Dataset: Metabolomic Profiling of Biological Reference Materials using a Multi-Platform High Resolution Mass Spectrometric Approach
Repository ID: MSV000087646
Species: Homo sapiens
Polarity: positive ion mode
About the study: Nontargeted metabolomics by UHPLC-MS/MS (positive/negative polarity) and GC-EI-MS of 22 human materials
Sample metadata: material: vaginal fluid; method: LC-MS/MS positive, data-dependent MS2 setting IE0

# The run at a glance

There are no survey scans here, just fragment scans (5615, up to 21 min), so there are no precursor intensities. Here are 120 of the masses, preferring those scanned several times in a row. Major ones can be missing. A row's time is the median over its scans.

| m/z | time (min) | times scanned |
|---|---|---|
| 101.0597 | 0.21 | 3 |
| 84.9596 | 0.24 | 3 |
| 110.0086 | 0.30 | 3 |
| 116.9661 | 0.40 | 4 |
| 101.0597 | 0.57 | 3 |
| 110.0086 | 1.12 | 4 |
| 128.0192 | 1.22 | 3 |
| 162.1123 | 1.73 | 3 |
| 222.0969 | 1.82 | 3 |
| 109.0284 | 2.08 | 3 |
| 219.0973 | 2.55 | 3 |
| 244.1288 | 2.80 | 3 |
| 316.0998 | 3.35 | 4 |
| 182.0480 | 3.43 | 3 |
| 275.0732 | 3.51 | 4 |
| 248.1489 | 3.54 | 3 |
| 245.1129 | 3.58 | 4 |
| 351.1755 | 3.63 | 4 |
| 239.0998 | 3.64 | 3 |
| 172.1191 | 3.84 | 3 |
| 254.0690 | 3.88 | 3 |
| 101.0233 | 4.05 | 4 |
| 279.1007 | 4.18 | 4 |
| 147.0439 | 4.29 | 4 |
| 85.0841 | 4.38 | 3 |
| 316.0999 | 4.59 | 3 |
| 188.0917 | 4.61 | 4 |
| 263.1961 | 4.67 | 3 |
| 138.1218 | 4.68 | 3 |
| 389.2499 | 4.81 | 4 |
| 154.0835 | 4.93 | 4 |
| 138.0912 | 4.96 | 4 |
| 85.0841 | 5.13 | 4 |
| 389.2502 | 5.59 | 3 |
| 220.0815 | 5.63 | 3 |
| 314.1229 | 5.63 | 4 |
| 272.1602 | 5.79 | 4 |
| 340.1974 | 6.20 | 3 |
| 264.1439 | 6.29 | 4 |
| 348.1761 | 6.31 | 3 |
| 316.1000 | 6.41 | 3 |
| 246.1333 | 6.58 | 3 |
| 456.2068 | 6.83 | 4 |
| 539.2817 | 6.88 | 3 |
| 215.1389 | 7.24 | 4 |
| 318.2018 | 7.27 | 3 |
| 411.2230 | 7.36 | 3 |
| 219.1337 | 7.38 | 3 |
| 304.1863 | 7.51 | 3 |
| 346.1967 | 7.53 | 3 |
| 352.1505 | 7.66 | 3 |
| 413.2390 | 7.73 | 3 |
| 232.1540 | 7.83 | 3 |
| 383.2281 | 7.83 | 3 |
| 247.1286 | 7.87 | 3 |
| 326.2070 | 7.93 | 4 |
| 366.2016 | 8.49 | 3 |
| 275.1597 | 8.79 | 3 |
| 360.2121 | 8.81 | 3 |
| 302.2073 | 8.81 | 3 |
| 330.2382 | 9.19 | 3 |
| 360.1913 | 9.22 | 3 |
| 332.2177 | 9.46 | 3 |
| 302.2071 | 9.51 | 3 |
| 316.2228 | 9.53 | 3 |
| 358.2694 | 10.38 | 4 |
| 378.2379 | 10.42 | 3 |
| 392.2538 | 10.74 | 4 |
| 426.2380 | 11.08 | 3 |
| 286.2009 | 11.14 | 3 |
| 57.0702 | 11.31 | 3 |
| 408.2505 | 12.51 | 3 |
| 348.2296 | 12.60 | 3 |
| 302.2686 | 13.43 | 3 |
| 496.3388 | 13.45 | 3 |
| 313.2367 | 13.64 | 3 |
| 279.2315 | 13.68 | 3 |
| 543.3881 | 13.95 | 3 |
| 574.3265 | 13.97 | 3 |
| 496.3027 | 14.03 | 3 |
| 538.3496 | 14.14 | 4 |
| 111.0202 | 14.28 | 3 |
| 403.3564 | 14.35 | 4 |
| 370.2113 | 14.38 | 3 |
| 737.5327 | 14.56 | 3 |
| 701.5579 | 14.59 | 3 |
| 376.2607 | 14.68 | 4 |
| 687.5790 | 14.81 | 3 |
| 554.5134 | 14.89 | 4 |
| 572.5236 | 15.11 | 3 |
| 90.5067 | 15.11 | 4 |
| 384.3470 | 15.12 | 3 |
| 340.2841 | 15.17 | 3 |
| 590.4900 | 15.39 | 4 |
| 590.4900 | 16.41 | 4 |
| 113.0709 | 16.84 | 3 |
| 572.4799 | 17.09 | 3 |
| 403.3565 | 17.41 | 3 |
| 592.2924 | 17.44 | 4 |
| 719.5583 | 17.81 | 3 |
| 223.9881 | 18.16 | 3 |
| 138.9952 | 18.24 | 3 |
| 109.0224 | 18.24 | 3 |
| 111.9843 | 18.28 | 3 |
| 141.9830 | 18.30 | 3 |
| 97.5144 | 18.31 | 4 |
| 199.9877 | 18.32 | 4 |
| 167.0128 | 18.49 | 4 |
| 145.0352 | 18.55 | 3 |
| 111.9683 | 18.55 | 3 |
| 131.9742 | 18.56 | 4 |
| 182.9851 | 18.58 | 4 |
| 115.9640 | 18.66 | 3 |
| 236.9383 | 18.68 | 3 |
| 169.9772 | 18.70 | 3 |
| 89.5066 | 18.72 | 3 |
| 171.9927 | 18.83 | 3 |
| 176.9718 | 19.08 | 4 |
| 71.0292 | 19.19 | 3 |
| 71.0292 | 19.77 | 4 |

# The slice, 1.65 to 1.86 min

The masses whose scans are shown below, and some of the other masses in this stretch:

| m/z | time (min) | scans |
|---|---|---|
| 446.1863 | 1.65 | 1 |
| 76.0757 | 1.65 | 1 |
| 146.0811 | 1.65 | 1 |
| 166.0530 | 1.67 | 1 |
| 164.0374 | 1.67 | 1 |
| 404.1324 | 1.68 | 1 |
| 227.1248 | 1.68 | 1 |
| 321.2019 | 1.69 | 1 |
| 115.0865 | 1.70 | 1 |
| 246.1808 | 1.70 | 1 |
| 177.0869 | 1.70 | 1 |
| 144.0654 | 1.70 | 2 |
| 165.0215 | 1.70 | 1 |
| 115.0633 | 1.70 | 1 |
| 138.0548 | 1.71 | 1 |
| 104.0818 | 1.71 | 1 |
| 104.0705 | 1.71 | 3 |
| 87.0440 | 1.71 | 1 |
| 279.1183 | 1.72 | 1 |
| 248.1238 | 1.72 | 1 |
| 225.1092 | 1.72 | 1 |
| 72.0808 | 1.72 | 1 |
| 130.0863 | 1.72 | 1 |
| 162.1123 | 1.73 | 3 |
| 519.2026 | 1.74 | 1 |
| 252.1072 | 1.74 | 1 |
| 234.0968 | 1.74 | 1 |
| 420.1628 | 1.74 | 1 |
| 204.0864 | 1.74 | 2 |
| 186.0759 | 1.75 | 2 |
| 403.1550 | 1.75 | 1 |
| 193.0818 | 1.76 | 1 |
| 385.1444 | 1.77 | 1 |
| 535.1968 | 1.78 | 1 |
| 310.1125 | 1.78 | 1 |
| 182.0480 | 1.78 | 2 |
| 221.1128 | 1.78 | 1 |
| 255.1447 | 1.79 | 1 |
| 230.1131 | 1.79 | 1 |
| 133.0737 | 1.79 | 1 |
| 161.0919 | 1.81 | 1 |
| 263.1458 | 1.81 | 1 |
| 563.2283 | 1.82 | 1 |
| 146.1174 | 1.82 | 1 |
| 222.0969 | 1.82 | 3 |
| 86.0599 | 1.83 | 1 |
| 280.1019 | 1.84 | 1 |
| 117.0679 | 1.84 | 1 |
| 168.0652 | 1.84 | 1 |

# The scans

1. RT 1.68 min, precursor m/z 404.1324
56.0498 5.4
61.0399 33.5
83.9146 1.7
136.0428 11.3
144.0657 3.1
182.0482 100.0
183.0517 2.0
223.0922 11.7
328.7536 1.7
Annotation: Fragments with one fitting formula: 56.0498 C3H6N+.

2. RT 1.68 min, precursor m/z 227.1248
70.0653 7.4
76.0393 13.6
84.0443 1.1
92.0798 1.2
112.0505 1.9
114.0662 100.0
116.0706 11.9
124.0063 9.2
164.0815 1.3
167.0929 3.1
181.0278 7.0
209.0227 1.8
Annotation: Ion formula probably C8H15N6O2+. Confidence 0.80.

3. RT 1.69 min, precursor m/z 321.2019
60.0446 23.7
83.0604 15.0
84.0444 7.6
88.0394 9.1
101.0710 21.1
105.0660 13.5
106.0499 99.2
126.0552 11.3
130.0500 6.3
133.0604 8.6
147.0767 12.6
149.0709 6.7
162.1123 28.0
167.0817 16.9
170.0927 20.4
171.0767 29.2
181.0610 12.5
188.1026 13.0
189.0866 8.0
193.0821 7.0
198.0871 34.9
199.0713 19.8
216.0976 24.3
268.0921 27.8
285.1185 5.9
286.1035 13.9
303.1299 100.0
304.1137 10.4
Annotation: Fragments with one fitting formula: 170.0927 C7H12N3O2+, 162.1123 C7H16NO3+, 106.0499 C3H8NO3+, 101.0710 C4H9N2O+, 60.0446 C2H6NO+.

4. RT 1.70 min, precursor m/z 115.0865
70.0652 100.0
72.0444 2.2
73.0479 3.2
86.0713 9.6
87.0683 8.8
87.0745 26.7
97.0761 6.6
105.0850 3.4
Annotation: C5H11N2O+; most likely C5H10N2O as [M+H]+. No structure assigned. Confidence 0.93.
Ranked candidates: Ornithine, NCCCC(N)C(=O)O as [M+H-H2O]+ 12% | prolinamide, NC(=O)C1CCCN1 as [M+H]+ 9% | 3-aminopiperidin-2-one, NC1CCCNC1=O as [M+H]+ 8% | none of these 71%

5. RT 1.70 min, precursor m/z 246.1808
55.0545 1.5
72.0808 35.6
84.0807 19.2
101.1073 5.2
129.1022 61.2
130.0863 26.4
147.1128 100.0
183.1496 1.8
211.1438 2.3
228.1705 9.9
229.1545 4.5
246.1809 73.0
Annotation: [M+H]+ of C11H23N3O3; a weak lead is Valyllysine, CC(C)C(N)C(=O)NC(CCCCN)C(=O)O or something close to it. Confidence 0.52.

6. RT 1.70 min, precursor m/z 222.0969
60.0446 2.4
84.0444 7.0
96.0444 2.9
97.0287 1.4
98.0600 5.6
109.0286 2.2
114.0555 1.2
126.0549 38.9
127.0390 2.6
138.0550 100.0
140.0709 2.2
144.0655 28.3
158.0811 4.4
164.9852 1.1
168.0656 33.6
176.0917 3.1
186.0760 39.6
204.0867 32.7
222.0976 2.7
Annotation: [M+H]+, C8H15NO6, CC(=O)NC1C(O)OC(CO)C(O)C1O, N-acetylglucosamine [level 2] The spectrum does not separate it from N-Acetyl-D-Mannosamine (CC(O)=NC(C=O)C(O)C(O)C(O)CO).

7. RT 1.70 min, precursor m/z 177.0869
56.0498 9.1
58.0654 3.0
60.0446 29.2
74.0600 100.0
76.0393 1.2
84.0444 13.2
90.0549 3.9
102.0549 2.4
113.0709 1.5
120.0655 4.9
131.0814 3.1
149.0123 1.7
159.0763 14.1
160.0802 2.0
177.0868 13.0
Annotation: The ion is C6H13N2O4+. Confidence 1.00.

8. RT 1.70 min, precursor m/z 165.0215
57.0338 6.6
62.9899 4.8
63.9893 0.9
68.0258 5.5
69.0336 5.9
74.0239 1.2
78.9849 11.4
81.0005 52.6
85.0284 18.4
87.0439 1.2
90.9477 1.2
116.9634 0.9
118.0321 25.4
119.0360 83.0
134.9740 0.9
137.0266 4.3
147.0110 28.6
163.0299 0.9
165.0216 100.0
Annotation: Losses from the precursor: H2O to 147.0110. Ion formula probably C5H9O4S+. Confidence 0.74.
Ranked candidates for C5H8O4S [M+H]+: 3-methylsulfonyloxolan-2-one, CS(=O)(=O)C1CCOC1=O 13% | none of these 87%

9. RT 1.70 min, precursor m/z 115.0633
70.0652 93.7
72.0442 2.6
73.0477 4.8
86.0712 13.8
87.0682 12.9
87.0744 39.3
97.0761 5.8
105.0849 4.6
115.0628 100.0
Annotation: Losses from the precursor: CO to 87.0682. Fragments with one fitting formula: 70.0652 C4H8N+. Often a marker: 70.0652 (proline immonium); isomers are possible.

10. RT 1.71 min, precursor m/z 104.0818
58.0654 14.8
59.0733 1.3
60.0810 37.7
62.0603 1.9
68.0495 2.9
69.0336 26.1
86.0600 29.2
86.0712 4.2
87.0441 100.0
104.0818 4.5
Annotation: The ion is C3H10N3O+. A better scan would help confirm this.

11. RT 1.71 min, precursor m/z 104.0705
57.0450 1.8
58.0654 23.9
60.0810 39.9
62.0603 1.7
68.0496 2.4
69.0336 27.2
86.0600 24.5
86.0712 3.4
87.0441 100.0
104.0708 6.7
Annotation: Neutral formula C4H9NO2 ([M+H]+); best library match gamma-Aminobutyric acid, SMILES NCCCC(=O)O.

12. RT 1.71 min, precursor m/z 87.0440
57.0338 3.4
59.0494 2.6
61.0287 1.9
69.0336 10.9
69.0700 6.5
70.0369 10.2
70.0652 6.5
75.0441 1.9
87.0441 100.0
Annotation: Losses from the precursor: H2O to 69.0336, CO to 59.0494, CH2O to 57.0338. Fragments with one fitting formula: 69.0336 C4H5O+, 61.0287 C2H5O2+, 59.0494 C3H7O+, 57.0338 C3H5O+.

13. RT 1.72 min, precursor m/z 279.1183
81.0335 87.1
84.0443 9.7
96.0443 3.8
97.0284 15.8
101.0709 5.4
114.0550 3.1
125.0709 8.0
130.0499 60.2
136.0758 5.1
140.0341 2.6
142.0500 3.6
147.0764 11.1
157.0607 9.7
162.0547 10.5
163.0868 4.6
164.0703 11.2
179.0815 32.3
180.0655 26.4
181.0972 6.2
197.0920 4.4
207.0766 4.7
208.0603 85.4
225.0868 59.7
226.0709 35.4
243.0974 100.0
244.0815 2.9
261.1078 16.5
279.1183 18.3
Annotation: C10H19N2O7+; most likely C10H18N2O7 as [M+H]+. No structure assigned. Confidence 0.96. Likely class: Carboxylic acids and derivatives.

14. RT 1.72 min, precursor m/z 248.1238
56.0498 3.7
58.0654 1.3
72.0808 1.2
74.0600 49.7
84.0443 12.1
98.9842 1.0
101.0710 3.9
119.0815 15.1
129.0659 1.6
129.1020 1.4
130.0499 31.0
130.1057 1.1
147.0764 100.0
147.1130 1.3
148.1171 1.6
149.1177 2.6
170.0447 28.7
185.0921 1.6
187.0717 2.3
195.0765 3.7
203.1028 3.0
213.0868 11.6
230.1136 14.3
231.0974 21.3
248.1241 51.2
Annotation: Losses from the precursor: NH3 to 231.0974, H2O to 230.1136, H2O + NH3 to 213.0868, C5H7NO3 to 119.0815. [M+H]+ of C9H17N3O5; a weak lead is H-thr-gln-oh, CC(O)C(N)C(=O)NC(CCC(N)=O)C(=O)O or something close to it. Confidence 0.56.

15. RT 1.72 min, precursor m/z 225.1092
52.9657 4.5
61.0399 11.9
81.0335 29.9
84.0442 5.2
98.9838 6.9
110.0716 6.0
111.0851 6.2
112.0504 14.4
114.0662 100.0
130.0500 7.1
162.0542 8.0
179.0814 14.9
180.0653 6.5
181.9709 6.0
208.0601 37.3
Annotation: Fragments with one fitting formula: 114.0662 C4H8N3O+, 112.0504 C4H6N3O+, 110.0716 C5H8N3+.

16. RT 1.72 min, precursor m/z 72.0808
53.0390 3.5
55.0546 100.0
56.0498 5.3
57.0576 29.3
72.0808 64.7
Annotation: Losses from the precursor: NH3 to 55.0546. The ion is C4H10N+. Confidence 1.00.

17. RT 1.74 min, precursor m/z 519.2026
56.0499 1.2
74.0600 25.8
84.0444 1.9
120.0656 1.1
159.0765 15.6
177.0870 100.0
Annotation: Fragments with one fitting formula: 159.0765 C6H11N2O3+, 74.0600 C3H8NO+. Candidate ion formulas, none certain: C18H35N2O15+ 0.44.

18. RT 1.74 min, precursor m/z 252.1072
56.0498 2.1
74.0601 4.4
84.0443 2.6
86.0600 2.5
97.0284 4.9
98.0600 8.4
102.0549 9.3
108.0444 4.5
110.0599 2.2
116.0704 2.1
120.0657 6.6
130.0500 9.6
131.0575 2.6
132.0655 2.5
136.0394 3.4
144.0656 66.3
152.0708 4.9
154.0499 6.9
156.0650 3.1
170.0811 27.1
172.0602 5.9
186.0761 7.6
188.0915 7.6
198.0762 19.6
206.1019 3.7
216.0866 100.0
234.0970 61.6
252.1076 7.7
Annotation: C9H18NO7+; most likely C9H17NO7 as [M+H]+. No structure assigned. Confidence 0.99.
Ranked candidates for C9H17NO7 [M+H]+: CC(O)C(O)C(O)C(=O)NC(C)(CO)C(=O)O 5% | CC(O)C(NC(C=O)C(O)C(O)CO)C(=O)O (in silico) 5% | none of these 90%

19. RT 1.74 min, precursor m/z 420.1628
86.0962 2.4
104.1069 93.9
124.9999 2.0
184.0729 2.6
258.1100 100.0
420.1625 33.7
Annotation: Losses from the precursor: C6H10O5 to 258.1100. Fragments with one fitting formula: 104.1069 C5H14NO+. Often a marker: 104.1069 (choline); isomers are possible. Candidate ion formulas, none certain: C19H27NNaO8+ 0.57. The first would be C19H27NO8 as [M+Na]+.

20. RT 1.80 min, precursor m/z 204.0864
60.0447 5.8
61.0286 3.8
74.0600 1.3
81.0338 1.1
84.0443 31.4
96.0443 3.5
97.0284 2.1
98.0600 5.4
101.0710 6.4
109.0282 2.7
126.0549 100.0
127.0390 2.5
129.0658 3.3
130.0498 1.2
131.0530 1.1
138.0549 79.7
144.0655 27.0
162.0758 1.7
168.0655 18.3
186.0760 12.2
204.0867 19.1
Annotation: Appears at about the same time as scan 6, and together they fit one molecule, C8H15NO6, as [M+H]+ there and [M+H-H2O]+ here. That would make the ion C8H14NO5+.

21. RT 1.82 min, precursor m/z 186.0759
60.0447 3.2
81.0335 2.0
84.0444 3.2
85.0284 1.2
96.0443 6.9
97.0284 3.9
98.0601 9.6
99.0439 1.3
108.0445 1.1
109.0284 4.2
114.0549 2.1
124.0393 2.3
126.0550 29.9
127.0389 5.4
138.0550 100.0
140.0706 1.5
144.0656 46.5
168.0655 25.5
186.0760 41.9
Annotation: The ion is C8H12NO4+. Confidence 1.00.

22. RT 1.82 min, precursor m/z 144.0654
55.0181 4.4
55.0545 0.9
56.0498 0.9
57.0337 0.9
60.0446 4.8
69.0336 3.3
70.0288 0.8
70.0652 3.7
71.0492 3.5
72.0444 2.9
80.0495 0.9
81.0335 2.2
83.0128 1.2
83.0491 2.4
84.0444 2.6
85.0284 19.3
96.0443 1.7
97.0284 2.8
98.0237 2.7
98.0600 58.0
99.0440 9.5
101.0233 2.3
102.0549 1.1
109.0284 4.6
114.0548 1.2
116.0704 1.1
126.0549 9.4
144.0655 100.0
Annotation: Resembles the [M+H]+ spectrum of 5-aminolevulinic acid (NCC(=O)CCC(=O)O, m/z 132.0655); the precursor differs by +C. So [M+H]+ of C6H9NO3. The scaffold is a hypothesis.

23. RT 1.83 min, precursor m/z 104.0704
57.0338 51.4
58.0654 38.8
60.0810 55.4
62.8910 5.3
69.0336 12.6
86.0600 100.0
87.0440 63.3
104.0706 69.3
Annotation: Losses from the precursor: NH3 to 87.0440, H2O to 86.0600, CO2 to 60.0810, CH2O2 to 58.0654. Tentatively gamma-Aminobutyric acid, NCCCC(=O)O (C4H9NO2, [M+H]+). Confidence 0.57.
Ranked candidates for C4H9NO2 [M+H]+: gamma-Aminobutyric acid, NCCCC(=O)O 57% | 3-Aminobutanoic acid, CC(N)CC(=O)O 4% | none of these 39%

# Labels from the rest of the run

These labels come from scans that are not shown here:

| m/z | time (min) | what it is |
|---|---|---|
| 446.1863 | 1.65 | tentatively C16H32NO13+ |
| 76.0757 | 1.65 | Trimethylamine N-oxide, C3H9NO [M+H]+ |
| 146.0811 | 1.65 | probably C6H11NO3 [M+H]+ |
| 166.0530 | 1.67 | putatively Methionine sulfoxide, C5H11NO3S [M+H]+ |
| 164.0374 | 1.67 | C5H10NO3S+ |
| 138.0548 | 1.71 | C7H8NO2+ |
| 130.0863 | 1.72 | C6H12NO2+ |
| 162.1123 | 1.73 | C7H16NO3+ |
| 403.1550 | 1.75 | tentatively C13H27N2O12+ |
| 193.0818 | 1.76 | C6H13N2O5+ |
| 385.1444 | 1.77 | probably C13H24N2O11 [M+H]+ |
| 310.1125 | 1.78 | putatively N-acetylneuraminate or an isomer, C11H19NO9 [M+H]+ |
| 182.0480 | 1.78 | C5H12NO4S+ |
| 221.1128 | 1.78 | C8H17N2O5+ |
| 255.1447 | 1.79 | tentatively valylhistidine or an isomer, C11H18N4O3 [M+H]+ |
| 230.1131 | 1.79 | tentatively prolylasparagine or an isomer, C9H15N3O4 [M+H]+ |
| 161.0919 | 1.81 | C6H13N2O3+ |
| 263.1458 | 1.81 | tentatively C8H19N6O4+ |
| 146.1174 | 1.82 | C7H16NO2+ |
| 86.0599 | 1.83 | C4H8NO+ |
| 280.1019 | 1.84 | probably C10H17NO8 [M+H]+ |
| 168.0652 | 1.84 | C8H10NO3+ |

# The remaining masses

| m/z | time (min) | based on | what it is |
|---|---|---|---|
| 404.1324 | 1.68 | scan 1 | no label |
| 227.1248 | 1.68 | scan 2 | tentatively C8H15N6O2+ |
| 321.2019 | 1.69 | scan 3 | no label |
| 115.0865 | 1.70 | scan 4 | probably C5H10N2O [M+H]+ |
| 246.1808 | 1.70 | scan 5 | tentatively Valyllysine or an isomer, C11H23N3O3 [M+H]+ |
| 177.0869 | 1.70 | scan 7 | C6H13N2O4+ |
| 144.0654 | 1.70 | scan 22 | probably C6H9NO3 [M+H]+ |
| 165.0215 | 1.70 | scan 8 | tentatively C5H9O4S+ |
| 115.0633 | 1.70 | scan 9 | no label |
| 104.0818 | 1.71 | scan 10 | probably C3H10N3O+ |
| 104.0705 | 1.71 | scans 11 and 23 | putatively gamma-Aminobutyric acid, C4H9NO2 [M+H]+ |
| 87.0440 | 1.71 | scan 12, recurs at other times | no label (perhaps background, or a peak's tail) |
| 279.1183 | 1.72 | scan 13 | probably C10H18N2O7 [M+H]+ |
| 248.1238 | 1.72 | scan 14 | tentatively H-thr-gln-oh or an isomer, C9H17N3O5 [M+H]+ |
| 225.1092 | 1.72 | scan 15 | no label |
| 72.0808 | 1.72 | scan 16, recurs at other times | C4H10N+ (perhaps background, or a peak's tail) |
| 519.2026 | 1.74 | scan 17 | no label |
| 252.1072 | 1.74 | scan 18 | probably C9H17NO7 [M+H]+ |
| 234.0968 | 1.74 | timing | probably [M+H-H2O]+ of the molecule that gives 252.1072 (C9H17NO7) |
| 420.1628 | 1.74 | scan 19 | no label |
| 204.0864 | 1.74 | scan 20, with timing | probably [M+H-H2O]+ of the molecule that gives 222.0969 (putatively N-acetylglucosamine or an isomer) |
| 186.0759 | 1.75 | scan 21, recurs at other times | C8H12NO4+ (perhaps background, or a peak's tail) |
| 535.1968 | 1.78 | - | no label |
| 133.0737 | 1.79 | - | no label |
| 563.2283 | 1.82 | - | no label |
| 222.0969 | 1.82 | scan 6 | putatively N-acetylglucosamine or an isomer, C8H15NO6 [M+H]+ |
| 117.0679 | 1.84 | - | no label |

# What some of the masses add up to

- At 1.74 min, 2 masses probably come from one molecule, C9H17NO7: 252.1072 [M+H]+ and 234.0968 [M+H-H2O]+.
- At 1.82 min, 2 masses probably come from one molecule, putatively N-acetylglucosamine or an isomer (C8H15NO6): 222.0969 [M+H]+ and 204.0864 [M+H-H2O]+.